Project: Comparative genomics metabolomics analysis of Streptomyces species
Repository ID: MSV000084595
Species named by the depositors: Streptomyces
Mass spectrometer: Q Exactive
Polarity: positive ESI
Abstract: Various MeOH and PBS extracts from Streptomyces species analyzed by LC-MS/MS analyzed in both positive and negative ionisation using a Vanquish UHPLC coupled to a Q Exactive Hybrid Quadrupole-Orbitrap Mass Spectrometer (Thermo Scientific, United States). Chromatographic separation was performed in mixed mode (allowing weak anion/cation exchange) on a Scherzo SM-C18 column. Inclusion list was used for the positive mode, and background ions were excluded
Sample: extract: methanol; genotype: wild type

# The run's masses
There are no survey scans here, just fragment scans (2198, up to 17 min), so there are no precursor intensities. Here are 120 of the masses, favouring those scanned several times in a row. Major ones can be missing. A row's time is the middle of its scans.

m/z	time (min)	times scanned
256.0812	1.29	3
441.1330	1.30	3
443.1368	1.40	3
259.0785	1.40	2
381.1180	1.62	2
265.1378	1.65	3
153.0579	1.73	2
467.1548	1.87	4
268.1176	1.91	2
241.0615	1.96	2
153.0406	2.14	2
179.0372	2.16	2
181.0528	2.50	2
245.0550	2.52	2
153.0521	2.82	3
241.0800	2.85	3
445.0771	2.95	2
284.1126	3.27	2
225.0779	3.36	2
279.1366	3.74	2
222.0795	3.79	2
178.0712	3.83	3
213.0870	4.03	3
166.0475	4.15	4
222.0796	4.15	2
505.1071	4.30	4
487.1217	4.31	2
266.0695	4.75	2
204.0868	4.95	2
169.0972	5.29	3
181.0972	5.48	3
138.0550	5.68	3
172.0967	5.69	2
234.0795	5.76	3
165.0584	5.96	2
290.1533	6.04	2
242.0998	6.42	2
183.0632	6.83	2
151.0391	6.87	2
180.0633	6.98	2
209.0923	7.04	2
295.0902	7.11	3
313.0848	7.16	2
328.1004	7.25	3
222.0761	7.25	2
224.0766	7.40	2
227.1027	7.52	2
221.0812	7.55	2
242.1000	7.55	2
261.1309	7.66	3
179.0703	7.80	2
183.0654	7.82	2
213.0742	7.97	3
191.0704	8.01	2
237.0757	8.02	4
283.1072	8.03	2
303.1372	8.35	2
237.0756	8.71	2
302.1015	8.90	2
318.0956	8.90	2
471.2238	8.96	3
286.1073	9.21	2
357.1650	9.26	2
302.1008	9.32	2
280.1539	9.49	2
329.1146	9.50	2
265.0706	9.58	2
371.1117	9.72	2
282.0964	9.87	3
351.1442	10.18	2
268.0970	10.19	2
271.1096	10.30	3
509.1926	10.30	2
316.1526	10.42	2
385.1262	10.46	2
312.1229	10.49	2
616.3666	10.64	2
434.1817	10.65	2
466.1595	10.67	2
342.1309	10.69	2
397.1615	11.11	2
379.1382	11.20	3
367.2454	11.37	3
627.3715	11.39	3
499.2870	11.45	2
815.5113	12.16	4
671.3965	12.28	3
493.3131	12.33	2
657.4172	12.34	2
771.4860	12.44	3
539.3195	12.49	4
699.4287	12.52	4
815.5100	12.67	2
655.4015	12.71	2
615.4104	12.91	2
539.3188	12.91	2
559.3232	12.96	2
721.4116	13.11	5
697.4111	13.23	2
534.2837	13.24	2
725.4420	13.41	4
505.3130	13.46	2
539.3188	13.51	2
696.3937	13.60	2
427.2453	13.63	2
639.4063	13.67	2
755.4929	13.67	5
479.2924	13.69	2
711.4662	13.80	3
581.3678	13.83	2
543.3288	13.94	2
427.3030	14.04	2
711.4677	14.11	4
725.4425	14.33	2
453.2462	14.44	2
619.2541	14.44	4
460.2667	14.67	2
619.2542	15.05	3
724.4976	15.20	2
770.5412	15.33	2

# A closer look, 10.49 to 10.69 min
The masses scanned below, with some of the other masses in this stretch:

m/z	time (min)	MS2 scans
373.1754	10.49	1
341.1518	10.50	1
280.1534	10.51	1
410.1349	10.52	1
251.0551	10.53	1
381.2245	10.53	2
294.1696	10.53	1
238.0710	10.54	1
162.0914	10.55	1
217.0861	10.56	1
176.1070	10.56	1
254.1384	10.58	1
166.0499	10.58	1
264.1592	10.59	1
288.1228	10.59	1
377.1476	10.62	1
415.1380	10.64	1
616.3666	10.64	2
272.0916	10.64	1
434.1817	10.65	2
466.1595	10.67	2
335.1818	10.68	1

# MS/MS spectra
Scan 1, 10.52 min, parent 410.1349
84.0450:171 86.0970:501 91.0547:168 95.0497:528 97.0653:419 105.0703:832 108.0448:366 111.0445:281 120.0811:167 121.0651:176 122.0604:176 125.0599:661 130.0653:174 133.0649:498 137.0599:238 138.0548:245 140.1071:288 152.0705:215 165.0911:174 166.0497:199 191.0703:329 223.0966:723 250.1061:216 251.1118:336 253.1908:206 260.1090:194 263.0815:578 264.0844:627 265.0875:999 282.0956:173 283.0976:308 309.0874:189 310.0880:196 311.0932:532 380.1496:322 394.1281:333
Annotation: Ranked ion formulas (unconfirmed): C21H20N3O6+, score 0.71. Top candidate: [M+H]+ of C21H19N3O6. If C21H20N3O6+: assigned product ions: 311.0932 C18H15O5+, 309.0874 C17H13N2O4+, 283.0976 C17H15O4+, 265.0875 C17H13O3+, 263.0815 C16H11N2O2+, 223.0966 C12H15O4+, 191.0703 C11H11O3+, 166.0497 C8H8NO3+, 165.0911 C10H13O2+, 152.0705 C8H10NO2+, 138.0548 C7H8NO2+, 137.0599 C8H9O2+, 133.0649 C9H9O+, 130.0653 C9H8N+, 125.0599 C7H9O2+, 122.0604 C7H8NO+, 121.0651 C8H9O+, 120.0811 C8H10N+, 111.0445 C6H7O2+, 108.0448 C6H6NO+, 105.0703 C8H9+, 97.0653 C6H9O+, 95.0497 C6H7O+, 91.0547 C7H7+, 86.0970 C5H12N+, 84.0450 C4H6NO+. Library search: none.

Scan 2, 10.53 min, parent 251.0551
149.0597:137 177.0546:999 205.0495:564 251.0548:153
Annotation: C12H11O6+; most likely C12H10O6 as [M+H]+. No structure assigned. Estimated probability 0.90.
Peaks: 149.0597 = C9H9O2+; 177.0546 = C10H9O3+ (C2H2O3 lost); 205.0495 = C11H9O4+ (CH2O2 lost); 251.0548 = C12H11O6+ precursor
Structure candidates for C12H10O6 [M+H]+, most likely first: (8-hydroxy-6-methoxy-1-oxoisochromen-3-yl)methyl formate, COc1cc(O)c2c(=O)oc(COC=O)cc2c1, p=0.16; 7-ethyl-3,5,6,8-tetrahydroxynaphthalene-1,2-dione, CCc1c(O)c(O)c2c(c1O)C(=O)C(=O)C(O)=C2, p=0.06; 2-(8-hydroxy-6-methoxy-1-oxo-1H-isochromen-3-yl)acetic acid, COc1cc(O)c2c(=O)oc(CC(=O)O)cc2c1, p=0.04; not listed, p=0.74

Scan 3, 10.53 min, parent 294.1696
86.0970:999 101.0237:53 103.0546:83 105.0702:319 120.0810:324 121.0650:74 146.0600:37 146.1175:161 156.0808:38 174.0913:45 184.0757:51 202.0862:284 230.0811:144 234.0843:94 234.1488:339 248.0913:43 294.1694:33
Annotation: The ion is C16H24NO4+. Estimated probability 0.98. Class: Carboxylic acids and derivatives.
Peaks: 86.0970 = C5H12N+; 101.0237 = C4H5O3+; 103.0546 = C8H7+; 105.0702 = C8H9+; 120.0810 = C8H10N+; 121.0650 = C8H9O+; 146.1175 = C7H16NO2+; 174.0913 = C11H12NO+; 234.1488 = C14H20NO2+ (C2H4O2 lost); 294.1694 = C16H24NO4+ precursor

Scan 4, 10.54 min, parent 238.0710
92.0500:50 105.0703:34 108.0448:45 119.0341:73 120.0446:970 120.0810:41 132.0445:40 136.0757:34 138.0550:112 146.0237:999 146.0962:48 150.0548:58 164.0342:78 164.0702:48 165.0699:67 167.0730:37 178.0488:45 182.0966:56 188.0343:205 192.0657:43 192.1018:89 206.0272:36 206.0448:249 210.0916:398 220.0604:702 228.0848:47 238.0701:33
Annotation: C11H12NO5+; most likely C11H11NO5 as [M+H]+. No structure assigned. Estimated probability 0.98. Class: Benzene and substituted derivatives.
Peaks: 92.0500 = C6H6N+; 108.0448 = C6H6NO+; 119.0341 = C4H7O4+; 120.0446 = C7H6NO+; 120.0810 = C8H10N+; 132.0445 = C8H6NO+; 138.0550 = C7H8NO2+; 150.0548 = C8H8NO2+ (C3H4O3 lost); 164.0342 = C8H6NO3+ (C3H6O2 lost); 164.0702 = C9H10NO2+ (C2H2O3 lost); 188.0343 = C10H6NO3+; 192.0657 = C10H10NO3+ (CH2O2 lost); 206.0448 = C10H8NO4+ (CH4O lost); 220.0604 = C11H10NO4+ (H2O lost); 238.0701 = C11H12NO5+ precursor

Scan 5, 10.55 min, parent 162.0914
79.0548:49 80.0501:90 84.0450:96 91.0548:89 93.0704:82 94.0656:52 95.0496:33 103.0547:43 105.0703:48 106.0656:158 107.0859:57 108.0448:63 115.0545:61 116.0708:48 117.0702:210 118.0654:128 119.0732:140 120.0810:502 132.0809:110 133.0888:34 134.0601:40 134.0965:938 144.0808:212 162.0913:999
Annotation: C10H12NO+; most likely C10H11NO as [M+H]+. No structure assigned. Estimated probability 0.80.
Peaks: 79.0548 = C6H7+ (C4H5NO lost); 80.0501 = C5H6N+ (C5H6O lost); 84.0450 = C4H6NO+ (C6H6 lost); 91.0548 = C7H7+ (C3H5NO lost); 93.0704 = C7H9+ (C3H3NO lost); 94.0656 = C6H8N+ (C4H4O lost); 103.0547 = C8H7+ (C2H5NO lost); 105.0703 = C8H9+ (C2H3NO lost); 106.0656 = C7H8N+ (C3H4O lost); 107.0859 = C8H11+ (C2HNO lost); 108.0448 = C6H6NO+ (C4H6 lost); 115.0545 = C9H7+ (CH5NO lost); 117.0702 = C9H9+ (CH3NO lost); 118.0654 = C8H8N+ (C2H4O lost); 119.0732 = C8H9N+•; 120.0810 = C8H10N+ (C2H2O lost); 132.0809 = C9H10N+ (CH2O lost); 134.0601 = C8H8NO+ (C2H4 lost); 134.0965 = C9H12N+ (CO lost); 144.0808 = C10H10N+ (H2O lost); 162.0913 = C10H12NO+ precursor

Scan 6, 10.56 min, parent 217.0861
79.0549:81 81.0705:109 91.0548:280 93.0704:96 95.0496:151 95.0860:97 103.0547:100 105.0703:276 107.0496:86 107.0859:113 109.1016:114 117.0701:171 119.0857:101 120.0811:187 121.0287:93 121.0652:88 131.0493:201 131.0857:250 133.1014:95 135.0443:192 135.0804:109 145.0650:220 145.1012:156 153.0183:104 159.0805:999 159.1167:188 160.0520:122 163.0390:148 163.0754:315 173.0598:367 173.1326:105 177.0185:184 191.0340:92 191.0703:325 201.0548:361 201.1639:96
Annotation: Precursor loses C3H2O3 to 131.0857. Ranked ion formulas (unconfirmed): C13H13O3+, score 0.86. If C13H13O3+: peaks explained: 201.0548 C12H9O3+, 191.0703 C11H11O3+, 173.0598 C11H9O2+, 163.0754 C10H11O2+, 163.0390 C9H7O3+, 159.0805 C11H11O+, 145.1012 C11H13+, 145.0650 C10H9O+, 135.0804 C9H11O+, 135.0443 C8H7O2+, 133.1014 C10H13+, 131.0857 C10H11+, 131.0493 C9H7O+, 121.0652 C8H9O+, 121.0287 C7H5O2+, 119.0857 C9H11+, 117.0701 C9H9+, 107.0496 C7H7O+, 105.0703 C8H9+, 103.0547 C8H7+, 95.0496 C6H7O+, 93.0704 C7H9+, 91.0548 C7H7+, 81.0705 C6H9+, 79.0549 C6H7+. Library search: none.

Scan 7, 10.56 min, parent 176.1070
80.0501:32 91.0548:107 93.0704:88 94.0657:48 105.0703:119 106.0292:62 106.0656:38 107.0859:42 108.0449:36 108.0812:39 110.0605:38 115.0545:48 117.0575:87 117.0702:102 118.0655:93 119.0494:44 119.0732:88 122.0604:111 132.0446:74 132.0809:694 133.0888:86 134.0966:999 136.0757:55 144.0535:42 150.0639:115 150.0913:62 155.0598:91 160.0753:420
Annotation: The ion is C11H14NO+. Estimated probability 1.00.
Peaks: 91.0548 = C7H7+ (C4H7NO lost); 93.0704 = C7H9+ (C4H5NO lost); 94.0657 = C6H8N+ (C5H6O lost); 105.0703 = C8H9+ (C3H5NO lost); 106.0292 = C6H4NO+ (C5H10 lost); 107.0859 = C8H11+ (C3H3NO lost); 115.0545 = C9H7+ (C2H7NO lost); 117.0702 = C9H9+ (C2H5NO lost); 118.0655 = C8H8N+ (C3H6O lost); 119.0494 = C8H7O+ (C3H7N lost); 122.0604 = C7H8NO+ (C4H6 lost); 132.0446 = C8H6NO+ (C3H8 lost); 132.0809 = C9H10N+ (C2H4O lost); 134.0966 = C9H12N+ (C2H2O lost); 136.0757 = C8H10NO+ (C3H4 lost); 150.0913 = C9H12NO+ (C2H2 lost); 160.0753 = C10H10NO+ (CH4 lost)

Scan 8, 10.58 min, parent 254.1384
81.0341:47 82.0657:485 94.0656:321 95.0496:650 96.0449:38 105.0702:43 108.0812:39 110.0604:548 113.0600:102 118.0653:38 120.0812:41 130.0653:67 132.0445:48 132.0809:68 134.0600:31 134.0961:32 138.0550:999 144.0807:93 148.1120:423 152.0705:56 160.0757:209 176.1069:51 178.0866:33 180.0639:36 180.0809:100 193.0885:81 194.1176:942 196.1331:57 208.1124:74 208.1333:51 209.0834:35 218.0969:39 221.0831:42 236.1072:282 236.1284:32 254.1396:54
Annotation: C13H20NO4+; most likely C13H19NO4 as [M+H]+. No structure assigned. Estimated probability 0.90.
Peaks: 81.0341 = C5H5O+; 82.0657 = C5H8N+; 94.0656 = C6H8N+; 95.0496 = C6H7O+; 105.0702 = C8H9+; 110.0604 = C6H8NO+; 113.0600 = C6H9O2+; 120.0812 = C8H10N+; 130.0653 = C9H8N+; 132.0445 = C8H6NO+; 132.0809 = C9H10N+; 138.0550 = C7H8NO2+; 144.0807 = C10H10N+; 148.1120 = C10H14N+; 152.0705 = C8H10NO2+; 160.0757 = C10H10NO+; 176.1069 = C11H14NO+ (C2H6O3 lost); 194.1176 = C11H16NO2+ (C2H4O2 lost); 196.1331 = C11H18NO2+ (C2H2O2 lost); 208.1333 = C12H18NO2+ (CH2O2 lost); 254.1396 = C13H20NO4+ precursor

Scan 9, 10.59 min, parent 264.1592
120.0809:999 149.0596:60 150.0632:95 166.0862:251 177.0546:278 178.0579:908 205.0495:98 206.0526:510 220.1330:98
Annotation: C15H22NO3+; most likely C15H21NO3 as [M+H]+. No structure assigned. Estimated probability 0.94. Class: Carboxylic acids and derivatives.
Peaks: 120.0809 = C8H10N+; 149.0596 = C9H9O2+; 166.0862 = C9H12NO2+ (C6H10O lost); 177.0546 = C10H9O3+ (C5H13N lost); 220.1330 = C13H18NO2+ (C2H4O lost)
Structure candidates for C15H21NO3 [M+H]+, most likely first: Phe-C6:0, CCCCCC(=O)NC(Cc1ccccc1)C(=O)O, p=0.18; 2-(4-methylpentanoylamino)-3-phenylpropanoic acid, CC(C)CCC(=O)NC(Cc1ccccc1)C(=O)O, p=0.13; not listed, p=0.69

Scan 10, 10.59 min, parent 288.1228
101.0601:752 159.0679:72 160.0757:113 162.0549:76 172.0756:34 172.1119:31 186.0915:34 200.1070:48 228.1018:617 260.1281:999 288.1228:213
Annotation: The ion is C16H18NO4+. Estimated probability 0.99.
Peaks: 101.0601 = C5H9O2+; 160.0757 = C10H10NO+; 162.0549 = C9H8NO2+; 200.1070 = C13H14NO+ (C3H4O3 lost); 228.1018 = C14H14NO2+ (C2H4O2 lost); 260.1281 = C15H18NO3+ (CO lost); 288.1228 = C16H18NO4+ precursor

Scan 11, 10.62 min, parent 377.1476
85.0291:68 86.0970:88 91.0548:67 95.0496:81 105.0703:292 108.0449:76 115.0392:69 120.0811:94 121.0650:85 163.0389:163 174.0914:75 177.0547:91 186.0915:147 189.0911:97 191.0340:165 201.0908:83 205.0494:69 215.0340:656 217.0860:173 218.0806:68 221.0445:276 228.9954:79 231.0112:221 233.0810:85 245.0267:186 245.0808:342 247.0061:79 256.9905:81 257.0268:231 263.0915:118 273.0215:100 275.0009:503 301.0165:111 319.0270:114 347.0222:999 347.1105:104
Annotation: Best ion formula, uncertain: C20H22N2NaO4+. A better scan would help confirm this. Some main peaks are unassigned, so the spectrum may be mixed.

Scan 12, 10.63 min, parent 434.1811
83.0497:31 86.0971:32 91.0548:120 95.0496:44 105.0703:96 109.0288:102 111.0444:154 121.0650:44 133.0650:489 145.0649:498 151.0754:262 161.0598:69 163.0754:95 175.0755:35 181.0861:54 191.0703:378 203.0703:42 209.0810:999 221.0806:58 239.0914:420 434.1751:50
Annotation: Ranked ion formulas (unconfirmed): C22H28NO8+, score 0.87. If C22H28NO8+: assigned ions: 239.0914 C12H15O5+, 221.0806 C12H13O4+, 209.0810 C11H13O4+, 203.0703 C12H11O3+, 191.0703 C11H11O3+, 181.0861 C10H13O3+, 163.0754 C10H11O2+, 161.0598 C10H9O2+, 151.0754 C9H11O2+, 145.0649 C10H9O+, 133.0650 C9H9O+, 121.0650 C8H9O+, 111.0444 C6H7O2+, 109.0288 C6H5O2+, 105.0703 C8H9+, 95.0496 C6H7O+, 91.0548 C7H7+. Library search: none.

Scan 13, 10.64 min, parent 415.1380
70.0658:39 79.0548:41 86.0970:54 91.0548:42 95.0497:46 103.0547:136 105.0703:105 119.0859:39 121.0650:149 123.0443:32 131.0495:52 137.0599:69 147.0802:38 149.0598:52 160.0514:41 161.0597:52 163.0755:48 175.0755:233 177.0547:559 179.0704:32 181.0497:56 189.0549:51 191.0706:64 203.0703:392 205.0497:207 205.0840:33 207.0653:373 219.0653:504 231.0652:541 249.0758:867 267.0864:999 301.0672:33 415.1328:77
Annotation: Ranked ion formulas (unconfirmed): C22H23O8+, score 0.68; C14H27N2O10S+, score 0.10. Top candidate: [M+H]+ of C22H22O8. If C22H23O8+: peaks explained: 267.0864 C13H15O6+, 249.0758 C13H13O5+, 231.0652 C13H11O4+, 219.0653 C12H11O4+, 207.0653 C11H11O4+, 205.0497 C11H9O4+, 203.0703 C12H11O3+, 191.0706 C11H11O3+, 189.0549 C11H9O3+, 181.0497 C9H9O4+, 177.0547 C10H9O3+, 175.0755 C11H11O2+, 163.0755 C10H11O2+, 161.0597 C10H9O2+, 149.0598 C9H9O2+, 137.0599 C8H9O2+, 131.0495 C9H7O+, 121.0650 C8H9O+, 105.0703 C8H9+, 103.0547 C8H7+, 95.0497 C6H7O+, 91.0548 C7H7+, 79.0548 C6H7+. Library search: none.

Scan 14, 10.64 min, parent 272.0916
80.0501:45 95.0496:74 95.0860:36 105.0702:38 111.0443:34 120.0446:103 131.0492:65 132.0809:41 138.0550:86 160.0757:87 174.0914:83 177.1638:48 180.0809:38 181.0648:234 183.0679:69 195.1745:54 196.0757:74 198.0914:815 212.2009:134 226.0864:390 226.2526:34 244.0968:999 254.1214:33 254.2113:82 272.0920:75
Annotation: The ion is C15H14NO4+. Estimated probability 0.99. Class: Carboxylic acids and derivatives.
Peaks: 80.0501 = C5H6N+; 95.0496 = C6H7O+; 120.0446 = C7H6NO+; 131.0492 = C9H7O+; 132.0809 = C9H10N+; 138.0550 = C7H8NO2+; 160.0757 = C10H10NO+; 174.0914 = C11H12NO+ (C4H2O3 lost); 181.0648 = C13H9O+ (C2H5NO3 lost); 196.0757 = C13H10NO+ (C2H4O3 lost); 198.0914 = C13H12NO+ (C2H2O3 lost); 226.0864 = C14H12NO2+ (CH2O2 lost); 244.0968 = C14H14NO3+ (CO lost); 272.0920 = C15H14NO4+ precursor

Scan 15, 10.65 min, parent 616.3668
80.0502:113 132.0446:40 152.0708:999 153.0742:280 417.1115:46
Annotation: Low-mass fragments fit 152.0708 C8H10NO2+, 80.0502 C5H6N+. No formula scored well. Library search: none.

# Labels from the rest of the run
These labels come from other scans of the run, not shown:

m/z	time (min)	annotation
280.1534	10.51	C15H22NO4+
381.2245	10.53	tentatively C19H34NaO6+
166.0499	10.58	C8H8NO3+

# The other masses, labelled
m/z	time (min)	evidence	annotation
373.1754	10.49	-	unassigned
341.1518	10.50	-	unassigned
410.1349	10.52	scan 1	unassigned
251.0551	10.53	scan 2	probably C12H10O6 [M+H]+
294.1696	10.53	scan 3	C16H24NO4+
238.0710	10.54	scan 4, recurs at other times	probably C11H11NO5 [M+H]+ (perhaps background, or a peak's tail)
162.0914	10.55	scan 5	probably C10H11NO [M+H]+
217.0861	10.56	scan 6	unassigned
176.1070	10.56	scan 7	C11H14NO+
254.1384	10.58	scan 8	probably C13H19NO4 [M+H]+
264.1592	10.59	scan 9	probably C15H21NO3 [M+H]+
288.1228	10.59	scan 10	C16H18NO4+
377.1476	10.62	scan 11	tentatively C20H22N2NaO4+ (the spectrum may be mixed)
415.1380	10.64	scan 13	unassigned
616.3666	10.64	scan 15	unassigned
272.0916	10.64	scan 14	C15H14NO4+
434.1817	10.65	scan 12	unassigned
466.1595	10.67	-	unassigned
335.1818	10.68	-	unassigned